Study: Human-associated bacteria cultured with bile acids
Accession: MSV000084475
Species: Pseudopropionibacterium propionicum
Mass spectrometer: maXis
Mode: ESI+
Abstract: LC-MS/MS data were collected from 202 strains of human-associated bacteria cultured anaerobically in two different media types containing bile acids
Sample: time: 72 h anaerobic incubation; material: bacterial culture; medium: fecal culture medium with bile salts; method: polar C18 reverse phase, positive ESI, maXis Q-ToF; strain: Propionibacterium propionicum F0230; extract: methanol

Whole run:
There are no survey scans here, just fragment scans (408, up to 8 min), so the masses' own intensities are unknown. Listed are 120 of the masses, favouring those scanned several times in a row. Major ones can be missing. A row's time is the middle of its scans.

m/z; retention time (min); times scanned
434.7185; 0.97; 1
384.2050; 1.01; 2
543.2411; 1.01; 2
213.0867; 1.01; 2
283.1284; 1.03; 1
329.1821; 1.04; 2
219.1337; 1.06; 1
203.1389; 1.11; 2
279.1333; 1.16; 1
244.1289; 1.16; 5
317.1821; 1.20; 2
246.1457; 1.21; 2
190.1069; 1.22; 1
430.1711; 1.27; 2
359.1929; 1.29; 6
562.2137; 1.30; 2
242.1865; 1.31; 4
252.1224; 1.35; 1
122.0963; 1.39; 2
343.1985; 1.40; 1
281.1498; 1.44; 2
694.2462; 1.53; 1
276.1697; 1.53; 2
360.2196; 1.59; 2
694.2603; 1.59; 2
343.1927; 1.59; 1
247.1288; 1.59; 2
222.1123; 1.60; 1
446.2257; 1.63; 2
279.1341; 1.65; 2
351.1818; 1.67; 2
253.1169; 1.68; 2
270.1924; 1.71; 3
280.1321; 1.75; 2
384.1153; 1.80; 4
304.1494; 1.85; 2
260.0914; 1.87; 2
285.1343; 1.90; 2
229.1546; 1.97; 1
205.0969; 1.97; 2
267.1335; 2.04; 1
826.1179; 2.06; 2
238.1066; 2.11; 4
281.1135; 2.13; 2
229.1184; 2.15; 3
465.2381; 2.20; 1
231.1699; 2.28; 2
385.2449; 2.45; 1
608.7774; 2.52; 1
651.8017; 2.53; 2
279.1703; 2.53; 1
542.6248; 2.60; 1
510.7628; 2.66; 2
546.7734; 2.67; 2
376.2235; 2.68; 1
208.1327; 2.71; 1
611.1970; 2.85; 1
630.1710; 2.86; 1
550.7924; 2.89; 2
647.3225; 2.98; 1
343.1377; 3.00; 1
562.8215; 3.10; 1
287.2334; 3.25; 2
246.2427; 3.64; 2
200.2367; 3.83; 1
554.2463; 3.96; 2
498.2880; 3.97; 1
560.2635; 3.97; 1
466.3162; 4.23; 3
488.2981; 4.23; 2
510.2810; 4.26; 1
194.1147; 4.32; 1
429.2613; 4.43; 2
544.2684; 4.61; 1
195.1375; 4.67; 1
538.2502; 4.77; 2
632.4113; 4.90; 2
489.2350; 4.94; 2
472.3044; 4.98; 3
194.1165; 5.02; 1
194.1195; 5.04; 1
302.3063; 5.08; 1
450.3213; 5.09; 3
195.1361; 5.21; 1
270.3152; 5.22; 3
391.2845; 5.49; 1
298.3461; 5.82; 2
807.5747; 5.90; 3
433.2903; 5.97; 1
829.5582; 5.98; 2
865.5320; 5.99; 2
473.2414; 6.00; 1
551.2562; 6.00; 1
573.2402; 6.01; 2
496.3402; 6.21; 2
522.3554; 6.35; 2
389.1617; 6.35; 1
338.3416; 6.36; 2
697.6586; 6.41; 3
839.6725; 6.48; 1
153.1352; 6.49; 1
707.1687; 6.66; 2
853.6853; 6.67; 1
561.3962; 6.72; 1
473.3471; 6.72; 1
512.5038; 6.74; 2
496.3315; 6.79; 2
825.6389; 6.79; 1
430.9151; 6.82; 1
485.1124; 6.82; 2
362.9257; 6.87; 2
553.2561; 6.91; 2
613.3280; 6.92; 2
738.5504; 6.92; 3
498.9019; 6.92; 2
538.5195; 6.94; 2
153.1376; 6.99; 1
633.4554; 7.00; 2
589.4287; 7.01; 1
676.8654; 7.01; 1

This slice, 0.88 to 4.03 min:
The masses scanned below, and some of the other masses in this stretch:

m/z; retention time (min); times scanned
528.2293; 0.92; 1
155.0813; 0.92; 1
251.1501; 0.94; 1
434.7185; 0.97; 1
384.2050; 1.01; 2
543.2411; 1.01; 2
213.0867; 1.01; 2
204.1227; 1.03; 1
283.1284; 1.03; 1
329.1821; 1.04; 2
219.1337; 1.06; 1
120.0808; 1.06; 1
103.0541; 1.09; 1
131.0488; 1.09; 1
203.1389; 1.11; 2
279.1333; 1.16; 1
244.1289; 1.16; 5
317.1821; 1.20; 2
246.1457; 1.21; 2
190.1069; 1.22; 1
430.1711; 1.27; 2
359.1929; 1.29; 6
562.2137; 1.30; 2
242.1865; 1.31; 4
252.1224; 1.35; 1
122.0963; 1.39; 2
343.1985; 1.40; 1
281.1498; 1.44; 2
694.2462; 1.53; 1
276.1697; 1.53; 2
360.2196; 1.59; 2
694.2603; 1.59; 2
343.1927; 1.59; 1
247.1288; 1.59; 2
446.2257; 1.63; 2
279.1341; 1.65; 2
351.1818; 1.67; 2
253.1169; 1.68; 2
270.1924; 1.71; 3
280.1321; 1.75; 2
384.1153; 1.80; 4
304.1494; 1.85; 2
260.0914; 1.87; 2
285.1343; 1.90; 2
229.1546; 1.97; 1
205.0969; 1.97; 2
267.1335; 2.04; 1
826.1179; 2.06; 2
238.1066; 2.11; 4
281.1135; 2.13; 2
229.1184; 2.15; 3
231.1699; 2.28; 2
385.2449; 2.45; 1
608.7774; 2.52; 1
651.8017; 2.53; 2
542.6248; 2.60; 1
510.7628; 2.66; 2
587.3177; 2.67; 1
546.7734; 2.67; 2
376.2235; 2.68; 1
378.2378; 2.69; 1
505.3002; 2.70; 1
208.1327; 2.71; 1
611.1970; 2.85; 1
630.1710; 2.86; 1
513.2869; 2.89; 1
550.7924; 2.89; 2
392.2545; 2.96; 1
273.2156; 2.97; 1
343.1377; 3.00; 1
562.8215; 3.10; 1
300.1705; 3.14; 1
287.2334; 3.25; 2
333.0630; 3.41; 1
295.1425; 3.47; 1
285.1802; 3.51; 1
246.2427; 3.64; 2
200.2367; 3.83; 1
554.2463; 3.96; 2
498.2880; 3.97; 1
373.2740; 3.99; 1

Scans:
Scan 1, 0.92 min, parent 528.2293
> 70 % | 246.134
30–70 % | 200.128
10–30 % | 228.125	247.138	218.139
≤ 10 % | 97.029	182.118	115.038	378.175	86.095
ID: Composition C21H38NO14+; not identified further.
Peak assignments: 378.175 = C16H28NO9+; 246.134 = C11H20NO5+; 218.139 = C10H20NO4+; 200.128 = C10H18NO3+; 182.118 = C10H16NO2+; 115.038 = C5H7O3+; 97.029 = C5H5O2+

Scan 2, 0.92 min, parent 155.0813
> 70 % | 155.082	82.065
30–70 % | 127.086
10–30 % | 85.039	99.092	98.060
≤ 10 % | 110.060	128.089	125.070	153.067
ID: Composition C7H11N2O2+; not identified further.
Peak assignments: 155.082 = C7H11N2O2+ (precursor); 127.086 = C6H11N2O+; 125.070 = C6H9N2O+; 110.060 = C6H8NO+; 99.092 = C5H11N2+; 98.060 = C5H8NO+; 85.039 = C3H5N2O+; 82.065 = C5H8N+

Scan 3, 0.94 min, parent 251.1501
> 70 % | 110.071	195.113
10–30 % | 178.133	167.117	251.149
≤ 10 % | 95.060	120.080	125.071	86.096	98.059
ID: Likely formula C12H18N4O2 ([M+H]+, ion C12H19N4O2+).
Structure candidates for C12H18N4O2 [M+H]+, most likely first: Cyclo(histidyl-leucyl), CC(C)CC1NC(=O)C(Cc2cnc[nH]2)NC1=O 0.37; other 0.63
Peak assignments: 251.149 = C12H19N4O2+ (precursor); 195.113 = C10H15N2O2+; 178.133 = C10H16N3+; 167.117 = C9H15N2O+; 125.071 = C6H9N2O+; 120.080 = C8H10N+; 110.071 = C5H8N3+; 98.059 = C5H8NO+; 95.060 = C5H7N2+; 86.096 = C5H12N+

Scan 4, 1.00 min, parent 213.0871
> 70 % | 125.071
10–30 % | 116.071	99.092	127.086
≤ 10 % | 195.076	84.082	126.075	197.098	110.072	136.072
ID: Composition C9H13N2O4+; not identified further. Class: Carboxylic acids and derivatives.
Peak assignments: 195.076 = C9H11N2O3+; 127.086 = C6H11N2O+; 125.071 = C6H9N2O+; 116.071 = C5H10NO2+; 99.092 = C5H11N2+; 84.082 = C5H10N+

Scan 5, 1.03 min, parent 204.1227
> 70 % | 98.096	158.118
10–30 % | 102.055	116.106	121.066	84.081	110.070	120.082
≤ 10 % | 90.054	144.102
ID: Composition C9H18NO4+; not identified further.
Peak assignments: 158.118 = C8H16NO2+; 144.102 = C7H14NO2+; 121.066 = C8H9O+; 120.082 = C8H10N+; 116.106 = C6H14NO+; 102.055 = C4H8NO2+; 98.096 = C6H12N+; 90.054 = C3H8NO2+; 84.081 = C5H10N+

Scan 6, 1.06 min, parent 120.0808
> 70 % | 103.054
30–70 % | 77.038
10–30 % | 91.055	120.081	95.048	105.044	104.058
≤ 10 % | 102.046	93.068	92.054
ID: Composition C8H10N+; not identified further.
Peak assignments: 120.081 = C8H10N+ (precursor); 103.054 = C8H7+; 91.055 = C7H7+; 77.038 = C6H5+

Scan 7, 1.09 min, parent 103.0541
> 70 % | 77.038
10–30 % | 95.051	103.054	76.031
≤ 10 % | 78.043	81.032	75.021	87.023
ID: Composition C8H7+; not identified further.
Peak assignments: 103.054 = C8H7+ (precursor); 77.038 = C6H5+; 76.031 = C6H4+•

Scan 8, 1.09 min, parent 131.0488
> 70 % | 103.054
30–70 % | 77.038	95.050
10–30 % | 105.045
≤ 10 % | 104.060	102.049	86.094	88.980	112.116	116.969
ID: Composition C9H7O+; not identified further.
Peak assignments: 103.054 = C8H7+; 77.038 = C6H5+

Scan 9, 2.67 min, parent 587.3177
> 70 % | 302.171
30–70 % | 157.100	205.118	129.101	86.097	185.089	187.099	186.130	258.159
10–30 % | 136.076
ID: Likely formula C29H42N6O7 ([M+H]+, ion C29H43N6O7+). This scan alone may not settle the call.
Peak assignments: 302.171 = C13H24N3O5+; 258.159 = C15H20N3O+; 205.118 = C8H17N2O4+; 187.099 = C12H13NO+•; 157.100 = C12H13+; 136.076 = C8H10NO+; 129.101 = C6H13N2O+; 86.097 = C5H12N+

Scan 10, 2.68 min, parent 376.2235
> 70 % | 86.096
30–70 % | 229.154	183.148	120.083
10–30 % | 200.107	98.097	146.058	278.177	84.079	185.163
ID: Best ion formula, uncertain: C20H30N3O4+.

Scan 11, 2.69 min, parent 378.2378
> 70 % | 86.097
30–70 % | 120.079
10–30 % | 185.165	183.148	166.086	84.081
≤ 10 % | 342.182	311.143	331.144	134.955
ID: Likely formula C20H31N3O4 ([M+H]+, ion C20H32N3O4+).
Structure candidates for C20H31N3O4 [M+H]+, most likely first: Leu-Val-Phe, CC(C)CC(N)C(=O)NC(C(=O)NC(Cc1ccccc1)C(=O)O)C(C)C 0.22; Ile-Val-Phe, CCC(C)C(N)C(=O)NC(C(=O)NC(Cc1ccccc1)C(=O)O)C(C)C 0.06; Val-Ile-Phe, CCC(C)C(NC(=O)C(N)C(C)C)C(=O)NC(Cc1ccccc1)C(=O)O 0.05; Leu-Phe-Val, CC(C)CC(N)C(=O)NC(Cc1ccccc1)C(=O)NC(C(=O)O)C(C)C 0.04; other 0.63
Peak assignments: 185.165 = C10H21N2O+; 166.086 = C9H12NO2+; 86.097 = C5H12N+; 84.081 = C5H10N+

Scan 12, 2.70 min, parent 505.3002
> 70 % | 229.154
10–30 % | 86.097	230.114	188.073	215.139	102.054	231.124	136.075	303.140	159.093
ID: [M+H]+ of C26H40N4O6; a weak lead is CCC(C)C(NC(=O)C1CCCN1C(=O)C(NC(=O)C(N)Cc1ccc(O)cc1)C(C)CC)C(=O)O or something close to it. This scan alone may not settle the call.
Structure candidates for C26H40N4O6 [M+H]+, most likely first: CCC(C)C(NC(=O)C1CCCN1C(=O)C(NC(=O)C(N)Cc1ccc(O)cc1)C(C)CC)C(=O)O 0.31; CCC(C)C(NC(=O)C1CCCN1C(=O)C(CC(C)C)NC(=O)C(N)Cc1ccc(O)cc1)C(=O)O (in silico) 0.03; other 0.66
Peak assignments: 230.114 = C9H16N3O4+; 229.154 = C11H21N2O3+; 215.139 = C10H19N2O3+; 136.075 = C8H10NO+; 102.054 = C4H8NO2+; 86.097 = C5H12N+

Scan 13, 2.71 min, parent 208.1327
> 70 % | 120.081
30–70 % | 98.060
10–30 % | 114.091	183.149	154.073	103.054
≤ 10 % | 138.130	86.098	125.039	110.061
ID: Composition C12H18NO2+; not identified further. This scan alone may not settle the call.
Peak assignments: 120.081 = C8H10N+; 114.091 = C6H12NO+; 103.054 = C8H7+; 98.060 = C5H8NO+

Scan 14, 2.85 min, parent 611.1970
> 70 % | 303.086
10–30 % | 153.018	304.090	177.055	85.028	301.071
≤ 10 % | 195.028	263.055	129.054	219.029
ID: [M+H]+ of C28H34O15; a weak lead is Hesperidin, COc1ccc(C2CC(=O)c3c(O)cc(OC4OC(COC5OC(C)C(O)C(O)C5O)C(O)C(O)C4O)cc3O2)cc1O or something close to it.
Peak assignments: 303.086 = C16H15O6+; 301.071 = C16H13O6+; 263.055 = C13H11O6+; 195.028 = C9H7O5+; 177.055 = C10H9O3+; 153.018 = C7H5O4+; 85.028 = C4H5O2+

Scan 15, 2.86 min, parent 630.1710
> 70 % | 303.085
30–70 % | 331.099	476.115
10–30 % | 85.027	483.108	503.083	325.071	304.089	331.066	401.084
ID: No confident match or formula.

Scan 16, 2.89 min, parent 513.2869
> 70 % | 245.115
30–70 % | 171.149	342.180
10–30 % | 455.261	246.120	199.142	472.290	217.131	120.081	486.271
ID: Low-mass fragments fit 171.149 C9H19N2O+, 120.081 C8H10N+.

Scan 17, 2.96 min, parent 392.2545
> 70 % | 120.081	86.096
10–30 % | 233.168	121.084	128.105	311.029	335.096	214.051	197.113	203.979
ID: Likely formula C21H33N3O4 ([M+H]+, ion C21H34N3O4+).
Structure candidates for C21H33N3O4 [M+H]+, most likely first: Leu-Phe-Leu, CC(C)CC(N)C(=O)NC(Cc1ccccc1)C(=O)NC(CC(C)C)C(=O)O 0.08; Leu-Phe-Ile, CCC(C)C(NC(=O)C(Cc1ccccc1)NC(=O)C(N)CC(C)C)C(=O)O 0.07; Leu-Leu-Phe, CC(C)CC(N)C(=O)NC(CC(C)C)C(=O)NC(Cc1ccccc1)C(=O)O 0.06; Ile-Phe-Leu, CCC(C)C(N)C(=O)NC(Cc1ccccc1)C(=O)NC(CC(C)C)C(=O)O 0.05; Ile-Phe-Ile, CCC(C)C(N)C(=O)NC(Cc1ccccc1)C(=O)NC(C(=O)O)C(C)CC 0.03; other 0.71
Peak assignments: 120.081 = C8H10N+; 86.096 = C5H12N+

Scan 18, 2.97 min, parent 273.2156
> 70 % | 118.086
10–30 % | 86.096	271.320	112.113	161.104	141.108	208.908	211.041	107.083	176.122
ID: Likely formula C14H28N2O3 ([M+H]+, ion C14H29N2O3+). This scan alone may not settle the call.
Peak assignments: 118.086 = C5H12NO2+; 112.113 = C7H14N+; 86.096 = C5H12N+

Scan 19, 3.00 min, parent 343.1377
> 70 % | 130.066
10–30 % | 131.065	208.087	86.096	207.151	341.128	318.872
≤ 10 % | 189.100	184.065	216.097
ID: Low-mass fragments fit 130.066 C9H8N+, 86.096 C5H12N+.

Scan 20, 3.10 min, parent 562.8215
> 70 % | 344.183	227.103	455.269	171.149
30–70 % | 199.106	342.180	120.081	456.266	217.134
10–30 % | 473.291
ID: Low-mass fragments fit 171.149 C9H19N2O+, 120.081 C8H10N+.

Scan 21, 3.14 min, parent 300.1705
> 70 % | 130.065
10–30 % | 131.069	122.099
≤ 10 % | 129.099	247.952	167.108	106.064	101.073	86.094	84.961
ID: Likely formula C17H21N3O2 ([M+H]+, ion C17H22N3O2+).
Peak assignments: 130.065 = C9H8N+

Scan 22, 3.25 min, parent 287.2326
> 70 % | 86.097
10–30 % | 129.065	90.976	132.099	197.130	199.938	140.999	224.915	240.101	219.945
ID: Composition C15H31N2O3+; not identified further. This scan alone may not settle the call. Much of the strong signal is not assigned to this ion.

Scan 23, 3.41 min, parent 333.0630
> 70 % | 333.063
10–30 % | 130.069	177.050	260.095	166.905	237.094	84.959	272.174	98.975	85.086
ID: Best ion formula, uncertain: C12H14N4NaO4S+. Another ion of the same compound would help confirm this.

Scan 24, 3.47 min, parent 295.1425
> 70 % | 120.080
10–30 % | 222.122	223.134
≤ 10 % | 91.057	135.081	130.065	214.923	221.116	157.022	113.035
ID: Likely formula C18H18N2O2 ([M+H]+, ion C18H19N2O2+). This scan alone may not settle the call.
Peak assignments: 223.134 = C16H17N+•; 135.081 = C9H11O+; 130.065 = C9H8N+; 120.080 = C8H10N+; 113.035 = C4H5N2O2+

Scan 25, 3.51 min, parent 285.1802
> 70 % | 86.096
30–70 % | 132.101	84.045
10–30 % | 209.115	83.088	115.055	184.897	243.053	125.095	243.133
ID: Likely formula C14H24N2O4 ([M+H]+, ion C14H25N2O4+). This scan alone may not settle the call.
Peak assignments: 243.133 = C11H19N2O4+; 132.101 = C6H14NO2+; 125.095 = C8H13O+; 115.055 = C9H7+; 86.096 = C5H12N+; 84.045 = C4H6NO+

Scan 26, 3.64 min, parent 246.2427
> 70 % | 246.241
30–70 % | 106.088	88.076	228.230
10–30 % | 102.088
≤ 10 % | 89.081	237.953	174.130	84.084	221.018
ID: Composition C14H32NO2+; not identified further. This scan alone may not settle the call.

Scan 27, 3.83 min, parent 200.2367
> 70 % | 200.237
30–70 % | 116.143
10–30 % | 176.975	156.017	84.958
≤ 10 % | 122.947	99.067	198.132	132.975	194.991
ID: Best ion formula, uncertain: C13H30N+.

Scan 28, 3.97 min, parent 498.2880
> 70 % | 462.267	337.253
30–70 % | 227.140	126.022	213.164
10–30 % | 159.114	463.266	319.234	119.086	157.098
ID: Composition C26H44NO6S+; not identified further.

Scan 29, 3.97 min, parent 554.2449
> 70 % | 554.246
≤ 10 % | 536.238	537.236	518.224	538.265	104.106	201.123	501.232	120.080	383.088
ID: Precursor loses 2 H2O to 518.224. Low-mass fragments fit 120.080 C8H10N+, 104.106 C5H14NO+.

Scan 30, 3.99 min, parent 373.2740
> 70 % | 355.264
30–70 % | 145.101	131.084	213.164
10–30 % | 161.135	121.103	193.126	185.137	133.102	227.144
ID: Precursor loses H2O to 355.264. Low-mass fragments fit 145.101 C11H13+.

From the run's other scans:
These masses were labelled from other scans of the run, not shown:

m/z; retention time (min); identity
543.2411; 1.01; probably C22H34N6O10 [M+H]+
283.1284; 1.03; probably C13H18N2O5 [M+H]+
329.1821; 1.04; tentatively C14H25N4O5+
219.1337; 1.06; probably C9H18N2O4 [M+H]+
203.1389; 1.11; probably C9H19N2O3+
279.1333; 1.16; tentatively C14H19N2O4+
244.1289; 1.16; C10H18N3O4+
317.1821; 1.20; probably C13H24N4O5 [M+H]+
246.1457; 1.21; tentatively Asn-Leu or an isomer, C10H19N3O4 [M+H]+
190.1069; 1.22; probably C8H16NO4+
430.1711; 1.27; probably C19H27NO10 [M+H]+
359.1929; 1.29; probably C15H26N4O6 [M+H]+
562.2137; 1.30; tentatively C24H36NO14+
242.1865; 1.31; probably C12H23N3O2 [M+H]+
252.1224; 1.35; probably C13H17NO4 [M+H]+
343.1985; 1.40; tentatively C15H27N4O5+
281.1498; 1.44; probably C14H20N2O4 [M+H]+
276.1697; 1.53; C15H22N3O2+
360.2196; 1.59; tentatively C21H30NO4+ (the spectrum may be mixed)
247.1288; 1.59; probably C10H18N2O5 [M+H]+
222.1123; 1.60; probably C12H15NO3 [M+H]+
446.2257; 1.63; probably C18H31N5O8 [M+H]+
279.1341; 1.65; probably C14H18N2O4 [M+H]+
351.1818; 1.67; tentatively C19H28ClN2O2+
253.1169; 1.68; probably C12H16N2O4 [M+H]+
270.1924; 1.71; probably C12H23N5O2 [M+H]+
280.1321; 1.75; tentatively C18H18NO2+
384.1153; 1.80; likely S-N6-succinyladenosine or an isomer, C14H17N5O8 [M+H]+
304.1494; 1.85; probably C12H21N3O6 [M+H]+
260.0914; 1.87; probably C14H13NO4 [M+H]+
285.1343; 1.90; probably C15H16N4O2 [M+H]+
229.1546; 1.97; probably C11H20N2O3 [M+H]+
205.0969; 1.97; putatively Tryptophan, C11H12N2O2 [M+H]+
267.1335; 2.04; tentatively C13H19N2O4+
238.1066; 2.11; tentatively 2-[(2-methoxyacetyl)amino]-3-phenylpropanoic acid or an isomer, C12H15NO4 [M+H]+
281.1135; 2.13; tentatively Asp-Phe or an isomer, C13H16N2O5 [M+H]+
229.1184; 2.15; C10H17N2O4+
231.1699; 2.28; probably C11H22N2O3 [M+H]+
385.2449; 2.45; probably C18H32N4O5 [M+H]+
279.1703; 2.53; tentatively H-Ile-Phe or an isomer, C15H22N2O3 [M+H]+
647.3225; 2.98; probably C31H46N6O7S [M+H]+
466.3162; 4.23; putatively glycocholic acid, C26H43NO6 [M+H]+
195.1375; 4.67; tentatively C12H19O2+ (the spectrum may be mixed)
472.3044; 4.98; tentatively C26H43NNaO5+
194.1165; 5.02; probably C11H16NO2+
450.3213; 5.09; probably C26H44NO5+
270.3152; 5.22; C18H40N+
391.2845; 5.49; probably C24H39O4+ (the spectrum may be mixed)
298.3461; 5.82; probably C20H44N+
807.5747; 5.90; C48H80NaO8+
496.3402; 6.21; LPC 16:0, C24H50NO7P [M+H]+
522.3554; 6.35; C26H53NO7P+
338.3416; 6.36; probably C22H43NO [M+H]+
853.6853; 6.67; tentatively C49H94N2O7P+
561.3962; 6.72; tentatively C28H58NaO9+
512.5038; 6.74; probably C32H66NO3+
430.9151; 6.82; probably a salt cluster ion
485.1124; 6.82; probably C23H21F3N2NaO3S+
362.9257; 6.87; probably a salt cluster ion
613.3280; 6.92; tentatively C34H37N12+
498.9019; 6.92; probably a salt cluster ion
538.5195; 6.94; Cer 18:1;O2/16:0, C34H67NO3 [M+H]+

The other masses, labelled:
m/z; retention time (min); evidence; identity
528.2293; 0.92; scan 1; C21H38NO14+
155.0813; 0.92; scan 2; C7H11N2O2+
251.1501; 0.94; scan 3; probably C12H18N4O2 [M+H]+
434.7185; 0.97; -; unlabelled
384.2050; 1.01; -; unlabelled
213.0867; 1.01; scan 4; C9H13N2O4+
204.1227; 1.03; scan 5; C9H18NO4+
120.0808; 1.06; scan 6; C8H10N+
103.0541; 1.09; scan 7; C8H7+
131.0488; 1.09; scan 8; C9H7O+
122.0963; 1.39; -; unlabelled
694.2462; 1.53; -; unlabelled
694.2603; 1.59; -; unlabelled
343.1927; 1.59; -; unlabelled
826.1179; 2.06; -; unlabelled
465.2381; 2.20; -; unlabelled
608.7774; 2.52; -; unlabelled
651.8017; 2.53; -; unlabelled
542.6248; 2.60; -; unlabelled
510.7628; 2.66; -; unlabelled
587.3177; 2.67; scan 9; probably C29H42N6O7 [M+H]+
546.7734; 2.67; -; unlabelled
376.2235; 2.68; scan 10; tentatively C20H30N3O4+
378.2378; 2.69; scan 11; probably C20H31N3O4 [M+H]+
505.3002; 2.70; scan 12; tentatively CCC(C)C(NC(=O)C1CCCN1C(=O)C(NC(=O)C(N)Cc1ccc(O)cc1)C(C)CC)C(=O)O or an isomer, C26H40N4O6 [M+H]+
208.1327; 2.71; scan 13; probably C12H18NO2+
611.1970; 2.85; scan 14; tentatively Hesperidin or an isomer, C28H34O15 [M+H]+
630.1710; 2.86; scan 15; unlabelled
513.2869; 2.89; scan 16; unlabelled
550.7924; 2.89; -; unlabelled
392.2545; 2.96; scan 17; probably C21H33N3O4 [M+H]+
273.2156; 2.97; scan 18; probably C14H28N2O3 [M+H]+
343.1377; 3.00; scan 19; unlabelled
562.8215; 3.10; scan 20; unlabelled
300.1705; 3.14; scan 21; probably C17H21N3O2 [M+H]+
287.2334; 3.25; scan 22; probably C15H31N2O3+ (the spectrum may be mixed)
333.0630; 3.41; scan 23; tentatively C12H14N4NaO4S+
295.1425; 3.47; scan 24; probably C18H18N2O2 [M+H]+
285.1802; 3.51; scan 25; probably C14H24N2O4 [M+H]+
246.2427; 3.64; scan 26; probably C14H32NO2+
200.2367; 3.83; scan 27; tentatively C13H30N+
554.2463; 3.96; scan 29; unlabelled
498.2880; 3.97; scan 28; probably C26H44NO6S+
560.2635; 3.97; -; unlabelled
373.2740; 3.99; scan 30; unlabelled
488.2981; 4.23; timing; probably [M+Na]+ of the molecule that gives 466.3162 (putatively glycocholic acid)
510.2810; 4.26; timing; probably [M+2Na-H]+ of the molecule that gives 466.3162 (putatively glycocholic acid)
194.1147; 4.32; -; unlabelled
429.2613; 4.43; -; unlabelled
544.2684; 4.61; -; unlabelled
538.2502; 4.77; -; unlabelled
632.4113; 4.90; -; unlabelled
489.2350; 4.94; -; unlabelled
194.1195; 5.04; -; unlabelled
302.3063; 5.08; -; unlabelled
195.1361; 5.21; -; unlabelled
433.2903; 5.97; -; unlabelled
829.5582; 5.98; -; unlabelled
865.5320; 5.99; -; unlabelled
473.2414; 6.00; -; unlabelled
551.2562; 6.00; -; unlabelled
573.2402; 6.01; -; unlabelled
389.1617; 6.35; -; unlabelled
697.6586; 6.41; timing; probably [2M+Na]+ of the molecule that gives 338.3416 (C22H43NO)
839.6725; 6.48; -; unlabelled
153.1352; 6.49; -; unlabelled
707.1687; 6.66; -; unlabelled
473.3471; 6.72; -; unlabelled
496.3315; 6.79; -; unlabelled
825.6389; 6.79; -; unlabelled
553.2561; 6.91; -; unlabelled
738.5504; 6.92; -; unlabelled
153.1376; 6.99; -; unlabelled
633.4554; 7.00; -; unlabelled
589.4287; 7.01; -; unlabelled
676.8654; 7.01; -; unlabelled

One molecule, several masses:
- At 4.23 min, 3 masses probably come from one molecule, putatively glycocholic acid (C26H43NO6): 466.3162 [M+H]+, 488.2981 [M+Na]+ and 510.2810 [M+2Na-H]+.
- At 6.36 min, 2 masses probably come from one molecule, C22H43NO: 338.3416 [M+H]+ and 697.6586 [2M+Na]+.